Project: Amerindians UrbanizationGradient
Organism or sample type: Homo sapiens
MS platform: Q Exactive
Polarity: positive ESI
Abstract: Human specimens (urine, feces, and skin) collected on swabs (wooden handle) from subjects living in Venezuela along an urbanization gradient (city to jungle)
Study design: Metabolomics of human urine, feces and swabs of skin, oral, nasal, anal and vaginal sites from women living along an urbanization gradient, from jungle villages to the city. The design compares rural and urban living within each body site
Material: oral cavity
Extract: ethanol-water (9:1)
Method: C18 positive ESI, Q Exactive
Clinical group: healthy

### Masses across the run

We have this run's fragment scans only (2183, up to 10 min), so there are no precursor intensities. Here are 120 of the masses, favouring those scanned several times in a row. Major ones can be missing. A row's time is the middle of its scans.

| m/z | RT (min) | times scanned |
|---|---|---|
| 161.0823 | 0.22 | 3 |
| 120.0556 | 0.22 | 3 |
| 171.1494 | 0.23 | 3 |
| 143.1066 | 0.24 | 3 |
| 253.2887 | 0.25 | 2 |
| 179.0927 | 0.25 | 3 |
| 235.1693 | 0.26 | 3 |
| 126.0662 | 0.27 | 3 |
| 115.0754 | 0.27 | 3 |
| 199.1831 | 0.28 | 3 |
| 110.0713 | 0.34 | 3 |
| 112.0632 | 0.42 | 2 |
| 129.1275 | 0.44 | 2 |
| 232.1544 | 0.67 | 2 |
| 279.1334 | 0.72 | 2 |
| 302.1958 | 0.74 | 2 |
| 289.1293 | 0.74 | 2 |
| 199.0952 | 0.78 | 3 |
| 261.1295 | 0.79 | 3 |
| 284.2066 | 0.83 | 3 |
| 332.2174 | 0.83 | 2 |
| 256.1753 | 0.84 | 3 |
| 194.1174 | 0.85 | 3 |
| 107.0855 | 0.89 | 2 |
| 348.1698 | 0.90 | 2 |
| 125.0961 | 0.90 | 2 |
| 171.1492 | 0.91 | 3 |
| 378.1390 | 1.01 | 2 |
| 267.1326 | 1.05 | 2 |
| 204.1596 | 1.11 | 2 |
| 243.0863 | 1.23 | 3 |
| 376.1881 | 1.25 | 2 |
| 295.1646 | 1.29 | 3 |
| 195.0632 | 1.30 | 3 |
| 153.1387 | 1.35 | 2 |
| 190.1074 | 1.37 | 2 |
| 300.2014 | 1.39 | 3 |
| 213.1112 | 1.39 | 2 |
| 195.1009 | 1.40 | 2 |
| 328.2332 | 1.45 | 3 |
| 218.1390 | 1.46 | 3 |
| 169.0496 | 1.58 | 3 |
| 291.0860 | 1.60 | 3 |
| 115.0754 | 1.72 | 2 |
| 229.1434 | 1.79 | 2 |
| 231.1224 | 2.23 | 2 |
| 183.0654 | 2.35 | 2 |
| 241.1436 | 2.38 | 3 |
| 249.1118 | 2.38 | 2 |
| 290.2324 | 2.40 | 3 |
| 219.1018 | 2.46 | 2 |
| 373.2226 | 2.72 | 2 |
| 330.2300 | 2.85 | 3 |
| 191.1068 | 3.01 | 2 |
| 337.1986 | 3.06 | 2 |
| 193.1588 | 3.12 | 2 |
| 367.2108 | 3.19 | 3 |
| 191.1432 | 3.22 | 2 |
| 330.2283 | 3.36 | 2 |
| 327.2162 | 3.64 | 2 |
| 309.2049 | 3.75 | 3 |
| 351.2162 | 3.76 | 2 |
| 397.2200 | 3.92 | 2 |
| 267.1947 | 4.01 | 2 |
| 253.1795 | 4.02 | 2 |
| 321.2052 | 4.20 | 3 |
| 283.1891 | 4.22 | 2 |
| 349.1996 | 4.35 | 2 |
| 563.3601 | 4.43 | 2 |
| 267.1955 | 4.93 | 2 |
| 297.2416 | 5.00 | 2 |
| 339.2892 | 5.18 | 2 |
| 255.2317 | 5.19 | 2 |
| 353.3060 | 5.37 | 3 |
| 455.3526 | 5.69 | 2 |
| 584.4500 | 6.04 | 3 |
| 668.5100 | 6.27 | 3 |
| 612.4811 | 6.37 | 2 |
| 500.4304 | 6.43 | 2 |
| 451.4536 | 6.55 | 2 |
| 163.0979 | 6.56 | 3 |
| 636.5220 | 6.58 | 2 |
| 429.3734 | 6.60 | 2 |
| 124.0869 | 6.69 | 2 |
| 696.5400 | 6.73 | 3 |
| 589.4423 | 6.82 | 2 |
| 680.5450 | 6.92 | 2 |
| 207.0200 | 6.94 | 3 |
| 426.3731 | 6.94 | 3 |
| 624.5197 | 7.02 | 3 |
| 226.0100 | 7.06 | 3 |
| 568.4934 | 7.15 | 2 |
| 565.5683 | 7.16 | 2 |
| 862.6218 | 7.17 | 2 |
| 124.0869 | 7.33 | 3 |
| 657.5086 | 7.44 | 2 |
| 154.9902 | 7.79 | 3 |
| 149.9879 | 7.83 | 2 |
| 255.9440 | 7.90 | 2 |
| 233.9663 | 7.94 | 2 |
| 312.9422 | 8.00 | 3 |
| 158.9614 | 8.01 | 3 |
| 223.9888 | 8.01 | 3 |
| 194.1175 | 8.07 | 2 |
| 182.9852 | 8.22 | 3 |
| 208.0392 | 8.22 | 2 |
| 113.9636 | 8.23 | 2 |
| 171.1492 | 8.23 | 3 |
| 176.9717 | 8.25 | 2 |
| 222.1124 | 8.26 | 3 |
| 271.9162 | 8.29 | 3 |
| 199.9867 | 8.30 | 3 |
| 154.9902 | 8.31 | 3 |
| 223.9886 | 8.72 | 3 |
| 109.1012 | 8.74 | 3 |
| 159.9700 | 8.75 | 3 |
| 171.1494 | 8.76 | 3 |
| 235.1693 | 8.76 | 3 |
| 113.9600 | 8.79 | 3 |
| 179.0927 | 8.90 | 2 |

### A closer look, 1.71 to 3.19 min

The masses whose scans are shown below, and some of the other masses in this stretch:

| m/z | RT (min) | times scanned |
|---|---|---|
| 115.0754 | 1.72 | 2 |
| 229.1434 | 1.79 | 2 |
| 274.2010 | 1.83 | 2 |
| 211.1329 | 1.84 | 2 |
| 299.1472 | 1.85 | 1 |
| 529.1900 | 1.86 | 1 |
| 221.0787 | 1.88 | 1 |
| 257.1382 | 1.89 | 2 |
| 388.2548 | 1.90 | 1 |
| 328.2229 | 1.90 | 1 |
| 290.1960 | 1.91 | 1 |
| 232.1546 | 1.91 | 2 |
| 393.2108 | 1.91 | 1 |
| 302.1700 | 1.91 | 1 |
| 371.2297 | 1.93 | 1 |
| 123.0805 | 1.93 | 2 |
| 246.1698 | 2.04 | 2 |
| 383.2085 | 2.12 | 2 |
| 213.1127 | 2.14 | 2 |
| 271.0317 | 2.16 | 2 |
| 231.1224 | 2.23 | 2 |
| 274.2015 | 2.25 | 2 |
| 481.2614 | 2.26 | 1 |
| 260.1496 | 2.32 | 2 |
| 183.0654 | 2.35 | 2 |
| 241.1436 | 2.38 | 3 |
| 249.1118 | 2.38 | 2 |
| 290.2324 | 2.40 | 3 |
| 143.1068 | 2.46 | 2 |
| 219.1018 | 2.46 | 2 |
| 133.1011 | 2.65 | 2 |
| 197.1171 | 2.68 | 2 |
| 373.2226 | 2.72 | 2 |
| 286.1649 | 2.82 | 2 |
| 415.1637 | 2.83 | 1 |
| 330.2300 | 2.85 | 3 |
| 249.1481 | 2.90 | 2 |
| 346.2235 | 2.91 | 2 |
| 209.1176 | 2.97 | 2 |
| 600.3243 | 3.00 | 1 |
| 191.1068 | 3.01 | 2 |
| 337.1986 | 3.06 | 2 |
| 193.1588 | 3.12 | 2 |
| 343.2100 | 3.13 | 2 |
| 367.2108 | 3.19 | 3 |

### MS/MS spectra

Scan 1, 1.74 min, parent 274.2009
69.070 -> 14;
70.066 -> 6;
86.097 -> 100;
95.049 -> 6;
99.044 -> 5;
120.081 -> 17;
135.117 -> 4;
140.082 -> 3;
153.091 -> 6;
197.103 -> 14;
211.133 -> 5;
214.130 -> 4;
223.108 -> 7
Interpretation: Tentative composition C14H28NO4+. This scan alone may not settle the call. Estimated probability 0.77.
Annotated peaks: 69.070 = C5H9+; 70.066 = C4H8N+; 86.097 = C5H12N+; 95.049 = C6H7O+; 99.044 = C5H7O2+; 120.081 = C8H10N+; 211.133 = C12H19O3+

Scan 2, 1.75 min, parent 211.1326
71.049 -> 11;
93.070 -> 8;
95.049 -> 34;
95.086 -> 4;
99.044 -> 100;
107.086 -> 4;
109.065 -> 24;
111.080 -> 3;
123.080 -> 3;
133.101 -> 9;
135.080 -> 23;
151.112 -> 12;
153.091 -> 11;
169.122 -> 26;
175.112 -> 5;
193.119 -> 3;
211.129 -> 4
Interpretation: Composition C12H19O3+; not identified further. Estimated probability 1.00.
Annotated peaks: 71.049 = C4H7O+; 93.070 = C7H9+; 95.049 = C6H7O+; 95.086 = C7H11+; 99.044 = C5H7O2+; 107.086 = C8H11+; 109.065 = C7H9O+; 135.080 = C9H11O+ (C3H8O2 lost); 151.112 = C10H15O+ (C2H4O2 lost); 153.091 = C9H13O2+ (C3H6O lost); 169.122 = C10H17O2+ (C2H2O lost); 175.112 = C12H15O+ (2 H2O lost)

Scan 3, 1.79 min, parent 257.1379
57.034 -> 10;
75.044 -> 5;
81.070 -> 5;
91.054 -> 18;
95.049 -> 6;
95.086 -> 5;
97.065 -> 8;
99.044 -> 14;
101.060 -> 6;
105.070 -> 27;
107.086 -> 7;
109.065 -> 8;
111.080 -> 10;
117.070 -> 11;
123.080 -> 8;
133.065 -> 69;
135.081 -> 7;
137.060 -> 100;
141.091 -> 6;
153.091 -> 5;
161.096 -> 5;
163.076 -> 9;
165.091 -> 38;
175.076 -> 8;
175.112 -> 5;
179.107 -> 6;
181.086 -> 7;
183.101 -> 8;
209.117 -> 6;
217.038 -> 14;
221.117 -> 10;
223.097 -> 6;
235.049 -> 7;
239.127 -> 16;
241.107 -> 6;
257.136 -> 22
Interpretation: C13H21O5+; most likely C13H20O5 as [M+H]+. No structure assigned. Estimated probability 0.95.
Chance of each structure for C13H20O5 [M+H]+: 0.17 2-[4-(3-Hydroxypropyl)-2-methoxyphenoxy]-1,3-propanediol, COc1cc(CCCO)ccc1OC(CO)CO; 0.83 not listed
Annotated peaks: 57.034 = C3H5O+; 75.044 = C3H7O2+; 81.070 = C6H9+; 91.054 = C7H7+; 95.049 = C6H7O+; 95.086 = C7H11+; 97.065 = C6H9O+; 99.044 = C5H7O2+; 101.060 = C5H9O2+; 105.070 = C8H9+; 107.086 = C8H11+; 109.065 = C7H9O+; 111.080 = C7H11O+; 117.070 = C9H9+; 133.065 = C9H9O+; 135.081 = C9H11O+; 137.060 = C8H9O2+; 141.091 = C8H13O2+; 153.091 = C9H13O2+; 161.096 = C11H13O+; 163.076 = C10H11O2+; 165.091 = C10H13O2+ (C3H8O3 lost); 175.076 = C11H11O2+; 175.112 = C12H15O+; 179.107 = C11H15O2+ (C2H6O3 lost); 181.086 = C10H13O3+ (C3H8O2 lost); 183.101 = C10H15O3+ (C3H6O2 lost); 209.117 = C12H17O3+ (CH4O2 lost); 221.117 = C13H17O3+ (2 H2O lost); 223.097 = C12H15O4+; 239.127 = C13H19O4+ (H2O lost); 241.107 = C12H17O5+ (CH4 lost); 257.136 = C13H21O5+ precursor

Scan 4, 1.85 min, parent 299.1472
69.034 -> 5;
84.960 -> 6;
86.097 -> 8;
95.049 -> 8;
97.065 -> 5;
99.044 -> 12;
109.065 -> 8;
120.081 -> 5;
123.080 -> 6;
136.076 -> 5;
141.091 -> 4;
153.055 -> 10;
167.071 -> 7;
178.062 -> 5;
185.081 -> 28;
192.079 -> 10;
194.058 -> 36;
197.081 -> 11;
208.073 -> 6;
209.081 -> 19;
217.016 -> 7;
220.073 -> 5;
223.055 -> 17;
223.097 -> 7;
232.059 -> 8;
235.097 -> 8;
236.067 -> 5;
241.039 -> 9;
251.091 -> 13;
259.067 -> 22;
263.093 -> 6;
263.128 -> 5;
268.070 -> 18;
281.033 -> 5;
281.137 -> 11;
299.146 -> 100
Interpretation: Losses from the precursor: H2O to 281.137, 2 H2O to 263.128. Small ions: 120.081 C8H10N+, 86.097 C5H12N+, 69.034 C4H5O+.

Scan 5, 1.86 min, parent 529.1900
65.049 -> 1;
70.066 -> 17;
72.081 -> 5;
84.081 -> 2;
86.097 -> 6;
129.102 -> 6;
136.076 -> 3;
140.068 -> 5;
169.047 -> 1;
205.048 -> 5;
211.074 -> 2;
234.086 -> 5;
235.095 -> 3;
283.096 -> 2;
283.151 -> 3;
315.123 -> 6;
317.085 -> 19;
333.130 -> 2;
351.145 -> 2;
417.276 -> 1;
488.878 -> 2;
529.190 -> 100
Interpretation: Small ions: 86.097 C5H12N+, 84.081 C5H10N+, 72.081 C4H10N+, 70.066 C4H8N+.

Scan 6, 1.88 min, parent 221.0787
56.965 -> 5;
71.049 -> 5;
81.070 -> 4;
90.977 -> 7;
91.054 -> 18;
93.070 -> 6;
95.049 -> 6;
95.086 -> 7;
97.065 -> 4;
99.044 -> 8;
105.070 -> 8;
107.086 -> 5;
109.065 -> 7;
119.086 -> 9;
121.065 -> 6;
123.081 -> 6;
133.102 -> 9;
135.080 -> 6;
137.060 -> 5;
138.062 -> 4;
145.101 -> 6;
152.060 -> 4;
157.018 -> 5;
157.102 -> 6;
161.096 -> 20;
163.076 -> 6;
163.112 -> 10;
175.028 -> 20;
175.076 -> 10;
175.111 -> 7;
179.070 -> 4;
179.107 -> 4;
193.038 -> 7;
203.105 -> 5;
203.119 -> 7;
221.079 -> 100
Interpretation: Composition C10H14NaO4+; not identified further. Another ion of the same compound would help confirm this.

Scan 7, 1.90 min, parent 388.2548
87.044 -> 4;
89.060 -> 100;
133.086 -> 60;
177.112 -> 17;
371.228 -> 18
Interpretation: Likely Octaethylene glycol, OCCOCCOCCOCCOCCOCCOCCOCCO (C16H34O9, [M+NH4]+). Estimated probability 0.75. Likely class: Organooxygen compounds.
Chance of each structure for C16H34O9 [M+NH4]+: 0.75 Octaethylene glycol, OCCOCCOCCOCCOCCOCCOCCOCCO; 0.25 not listed
Annotated peaks: 89.060 = C4H9O2+ (*CCOCCO); 177.112 = C8H17O4+ (*CCOCCOCCOCCO); 371.228 = C16H35O9+ (NH3 lost)

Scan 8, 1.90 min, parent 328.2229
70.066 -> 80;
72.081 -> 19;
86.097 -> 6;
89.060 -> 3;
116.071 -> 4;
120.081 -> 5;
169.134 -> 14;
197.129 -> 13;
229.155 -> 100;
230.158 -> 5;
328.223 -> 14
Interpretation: [M+H]+ of C16H29N3O4; a weak lead is Diprotin B, CC(C)CC(NC(=O)C1CCCN1C(=O)C(N)C(C)C)C(=O)O or something close to it. Estimated probability 0.52.
Chance of each structure for C16H29N3O4 [M+H]+: 0.30 Diprotin B, CC(C)CC(NC(=O)C1CCCN1C(=O)C(N)C(C)C)C(=O)O; 0.11 CCC(C)C(NC(=O)C1CCCN1C(=O)C(N)C(C)C)C(=O)O; 0.59 not listed
Annotated peaks: 70.066 = C4H8N+; 72.081 = C4H10N+; 86.097 = C5H12N+; 120.081 = C8H10N+; 169.134 = C9H17N2O+; 197.129 = C10H17N2O2+; 229.155 = C11H21N2O3+ (C5H9NO lost); 328.223 = C16H30N3O4+ precursor

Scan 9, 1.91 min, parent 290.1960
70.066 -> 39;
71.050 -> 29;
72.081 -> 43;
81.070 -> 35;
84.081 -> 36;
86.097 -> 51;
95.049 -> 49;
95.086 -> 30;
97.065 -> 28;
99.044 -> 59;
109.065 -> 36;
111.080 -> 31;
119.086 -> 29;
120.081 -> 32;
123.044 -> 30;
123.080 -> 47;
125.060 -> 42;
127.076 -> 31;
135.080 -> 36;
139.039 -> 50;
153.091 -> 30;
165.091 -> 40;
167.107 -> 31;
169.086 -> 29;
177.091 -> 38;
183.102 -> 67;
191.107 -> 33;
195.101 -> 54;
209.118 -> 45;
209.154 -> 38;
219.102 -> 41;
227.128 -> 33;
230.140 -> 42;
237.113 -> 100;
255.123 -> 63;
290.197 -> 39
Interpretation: Tentative composition C14H28NO5+. This scan alone may not settle the call. Estimated probability 0.75.
Annotated peaks: 70.066 = C4H8N+; 71.050 = C4H7O+; 72.081 = C4H10N+; 81.070 = C6H9+; 84.081 = C5H10N+; 86.097 = C5H12N+; 95.049 = C6H7O+; 95.086 = C7H11+; 97.065 = C6H9O+; 99.044 = C5H7O2+; 109.065 = C7H9O+; 111.080 = C7H11O+; 119.086 = C9H11+; 120.081 = C8H10N+; 123.044 = C7H7O2+; 125.060 = C7H9O2+; 127.076 = C7H11O2+; 135.080 = C9H11O+; 139.039 = C7H7O3+; 153.091 = C9H13O2+; 177.091 = C11H13O2+; 191.107 = C12H15O2+; 195.101 = C11H15O3+; 209.118 = C12H17O3+; 209.154 = C13H21O2+; 227.128 = C12H19O4+; 230.140 = C11H20NO4+ (C3H8O lost); 290.197 = C14H28NO5+ precursor

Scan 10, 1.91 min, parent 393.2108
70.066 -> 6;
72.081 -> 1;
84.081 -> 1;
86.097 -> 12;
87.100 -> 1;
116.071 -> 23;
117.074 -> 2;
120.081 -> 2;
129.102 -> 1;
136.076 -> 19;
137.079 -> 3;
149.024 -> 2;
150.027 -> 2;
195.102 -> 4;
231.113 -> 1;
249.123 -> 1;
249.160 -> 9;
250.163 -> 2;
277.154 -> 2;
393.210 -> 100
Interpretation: Comes out with scan 7, and the two masses fit one molecule, C16H34O9, as [M+NH4]+ there and [M+Na]+ here. Going by this scan only: Tentative composition C17H30N4NaO5+. The call may need more than this one scan. Estimated probability 0.59.
Annotated peaks: 70.066 = C4H8N+; 86.097 = C5H12N+; 116.071 = C5H10NO2+; 120.081 = C8H10N+; 136.076 = C8H10NO+; 149.024 = C8H5O3+; 150.027 = C4H5N3NaO2+; 195.102 = C11H15O3+; 249.160 = C14H21N2O2+; 277.154 = C15H21N2O3+; 393.210 = C17H30N4NaO5+ precursor

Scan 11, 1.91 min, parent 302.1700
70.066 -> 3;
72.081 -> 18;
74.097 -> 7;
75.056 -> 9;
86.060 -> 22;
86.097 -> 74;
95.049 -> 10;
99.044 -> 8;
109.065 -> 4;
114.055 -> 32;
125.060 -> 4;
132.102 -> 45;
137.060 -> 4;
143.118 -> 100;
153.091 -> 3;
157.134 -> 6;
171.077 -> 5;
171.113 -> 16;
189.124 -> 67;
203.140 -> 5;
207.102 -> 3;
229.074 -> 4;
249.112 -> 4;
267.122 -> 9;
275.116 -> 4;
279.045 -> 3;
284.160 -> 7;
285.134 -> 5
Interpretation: C13H24N3O5+; most likely C13H23N3O5 as [M+H]+. No structure assigned. Estimated probability 0.72.
Annotated peaks: 72.081 = C4H10N+; 74.097 = C4H12N+; 75.056 = C2H7N2O+; 86.060 = C4H8NO+; 86.097 = C5H12N+; 95.049 = C6H7O+; 99.044 = C5H7O2+; 114.055 = C5H8NO2+; 125.060 = C7H9O2+; 132.102 = C6H14NO2+; 137.060 = C8H9O2+; 143.118 = C7H15N2O+; 157.134 = C8H17N2O+; 171.077 = C7H11N2O3+; 171.113 = C8H15N2O2+; 189.124 = C8H17N2O3+; 203.140 = C9H19N2O3+ (C4H5NO2 lost); 284.160 = C13H22N3O4+ (H2O lost)

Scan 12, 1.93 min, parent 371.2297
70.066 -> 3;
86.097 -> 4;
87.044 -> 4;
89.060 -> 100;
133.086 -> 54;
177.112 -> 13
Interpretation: Appears at about the same time as scan 7, and the two masses fit one molecule, C16H34O9, as [M+NH4]+ there and [M+H]+ here. Best structure, with high confidence: Octaethylene glycol, OCCOCCOCCOCCOCCOCCOCCOCCO (C16H34O9, [M+H]+). Estimated probability 0.92.
Chance of each structure for C16H34O9 [M+H]+: 0.92 Octaethylene glycol, OCCOCCOCCOCCOCCOCCOCCOCCO; 0.08 not listed
Annotated peaks: 87.044 = C4H7O2+; 89.060 = C4H9O2+ (*CCOCCO); 177.112 = C8H17O4+ (*CCOCCOCCOCCO)

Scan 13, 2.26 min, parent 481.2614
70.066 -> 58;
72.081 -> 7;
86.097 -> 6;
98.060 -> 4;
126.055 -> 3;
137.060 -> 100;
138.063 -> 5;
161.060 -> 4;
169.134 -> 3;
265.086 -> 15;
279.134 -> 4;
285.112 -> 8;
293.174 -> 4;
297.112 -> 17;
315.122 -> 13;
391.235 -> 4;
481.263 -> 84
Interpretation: Small ions: 86.097 C5H12N+, 72.081 C4H10N+, 70.066 C4H8N+.

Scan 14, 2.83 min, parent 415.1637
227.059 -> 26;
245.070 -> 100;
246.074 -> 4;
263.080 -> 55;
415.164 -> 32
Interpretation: Precursor ion composition C18H20FN8O3+; no structure assigned.

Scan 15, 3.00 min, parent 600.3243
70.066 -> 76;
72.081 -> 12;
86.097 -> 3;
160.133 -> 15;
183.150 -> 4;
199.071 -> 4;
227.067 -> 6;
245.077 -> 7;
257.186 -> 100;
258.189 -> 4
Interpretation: Small ions: 72.081 C4H10N+, 70.066 C4H8N+.

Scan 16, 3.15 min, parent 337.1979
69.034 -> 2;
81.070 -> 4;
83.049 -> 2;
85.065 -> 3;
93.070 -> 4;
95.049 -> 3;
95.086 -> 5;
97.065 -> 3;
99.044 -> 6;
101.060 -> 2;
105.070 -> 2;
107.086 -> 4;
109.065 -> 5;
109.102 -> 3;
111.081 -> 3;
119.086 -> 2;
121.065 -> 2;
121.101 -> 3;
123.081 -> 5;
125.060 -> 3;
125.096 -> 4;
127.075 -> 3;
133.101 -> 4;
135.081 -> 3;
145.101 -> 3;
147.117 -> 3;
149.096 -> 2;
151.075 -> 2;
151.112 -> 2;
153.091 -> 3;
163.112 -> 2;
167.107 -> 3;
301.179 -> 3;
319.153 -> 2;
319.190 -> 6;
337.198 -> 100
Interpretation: C17H30NaO5+; most likely C17H30O5 as [M+Na]+. No structure assigned. Another ion of the same compound would help confirm this. Estimated probability 0.76.
Annotated peaks: 69.034 = C4H5O+; 81.070 = C6H9+; 83.049 = C5H7O+; 85.065 = C5H9O+; 93.070 = C7H9+; 95.049 = C6H7O+; 95.086 = C7H11+; 97.065 = C6H9O+; 99.044 = C5H7O2+; 101.060 = C5H9O2+; 105.070 = C8H9+; 107.086 = C8H11+; 109.065 = C7H9O+; 109.102 = C8H13+; 111.081 = C7H11O+; 119.086 = C9H11+; 121.065 = C8H9O+; 125.060 = C7H9O2+; 127.075 = C7H11O2+; 135.081 = C9H11O+; 145.101 = C11H13+; 147.117 = C11H15+; 149.096 = C10H13O+; 151.075 = C9H11O2+; 151.112 = C10H15O+; 153.091 = C9H13O2+; 163.112 = C11H15O+; 167.107 = C10H15O2+; 319.190 = C17H28NaO4+ (H2O lost); 337.198 = C17H30NaO5+ precursor

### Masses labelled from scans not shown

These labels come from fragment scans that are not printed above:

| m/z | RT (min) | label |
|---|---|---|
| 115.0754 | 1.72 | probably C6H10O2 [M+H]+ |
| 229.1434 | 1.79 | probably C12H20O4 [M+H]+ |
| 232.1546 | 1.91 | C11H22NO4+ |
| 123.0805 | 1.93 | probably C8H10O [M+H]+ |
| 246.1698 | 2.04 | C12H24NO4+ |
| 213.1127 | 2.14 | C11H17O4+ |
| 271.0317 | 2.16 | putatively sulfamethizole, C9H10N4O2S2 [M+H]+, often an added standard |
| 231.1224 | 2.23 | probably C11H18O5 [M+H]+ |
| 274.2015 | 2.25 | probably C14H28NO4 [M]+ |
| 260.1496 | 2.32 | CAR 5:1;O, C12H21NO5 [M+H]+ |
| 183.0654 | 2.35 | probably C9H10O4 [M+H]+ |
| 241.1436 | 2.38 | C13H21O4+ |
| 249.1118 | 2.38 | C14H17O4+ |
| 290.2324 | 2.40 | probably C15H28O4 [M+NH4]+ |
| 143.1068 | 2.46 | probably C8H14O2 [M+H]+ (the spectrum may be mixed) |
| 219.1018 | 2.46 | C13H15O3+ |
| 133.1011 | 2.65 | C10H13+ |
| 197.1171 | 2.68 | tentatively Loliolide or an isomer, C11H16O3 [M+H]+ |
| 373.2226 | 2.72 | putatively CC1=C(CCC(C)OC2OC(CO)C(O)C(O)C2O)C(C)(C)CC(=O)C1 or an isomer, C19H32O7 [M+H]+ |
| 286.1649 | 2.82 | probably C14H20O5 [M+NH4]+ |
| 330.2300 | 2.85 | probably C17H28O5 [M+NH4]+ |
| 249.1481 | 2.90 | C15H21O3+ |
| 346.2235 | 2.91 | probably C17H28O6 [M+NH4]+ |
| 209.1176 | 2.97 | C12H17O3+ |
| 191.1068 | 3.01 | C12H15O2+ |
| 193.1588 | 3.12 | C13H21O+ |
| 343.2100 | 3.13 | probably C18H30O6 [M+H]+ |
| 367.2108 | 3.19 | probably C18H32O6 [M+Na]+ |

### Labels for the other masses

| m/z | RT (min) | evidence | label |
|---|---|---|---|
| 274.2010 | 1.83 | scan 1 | tentatively C14H28NO4+ |
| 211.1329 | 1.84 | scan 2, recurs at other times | C12H19O3+ (perhaps background, or a peak's tail) |
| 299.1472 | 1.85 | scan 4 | unknown |
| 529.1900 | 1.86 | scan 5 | unknown |
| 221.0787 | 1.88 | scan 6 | probably C10H14NaO4+ |
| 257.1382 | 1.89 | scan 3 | probably C13H20O5 [M+H]+ |
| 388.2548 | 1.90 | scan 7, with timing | probably [M+NH4]+ of the molecule that gives 371.2297 (Octaethylene glycol), usually a lab contaminant |
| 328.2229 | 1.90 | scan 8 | tentatively Diprotin B or an isomer, C16H29N3O4 [M+H]+ |
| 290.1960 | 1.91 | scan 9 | tentatively C14H28NO5+ |
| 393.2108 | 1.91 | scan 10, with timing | tentatively C17H30N4NaO5+, though it may just be [M+Na]+ of the molecule that gives 371.2297 (Octaethylene glycol), usually a lab contaminant |
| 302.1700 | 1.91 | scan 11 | probably C13H23N3O5 [M+H]+ |
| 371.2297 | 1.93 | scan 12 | Octaethylene glycol, C16H34O9 [M+H]+, usually a lab contaminant |
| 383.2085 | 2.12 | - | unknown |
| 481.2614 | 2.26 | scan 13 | unknown |
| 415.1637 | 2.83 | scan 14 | C18H20FN8O3+ |
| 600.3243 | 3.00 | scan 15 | unknown |
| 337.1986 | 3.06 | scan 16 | probably C17H30O5 [M+Na]+ |

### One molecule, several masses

- At 1.93 min, 2 masses probably come from one molecule, Octaethylene glycol (C16H34O9), usually a lab contaminant: 371.2297 [M+H]+ and 388.2548 [M+NH4]+.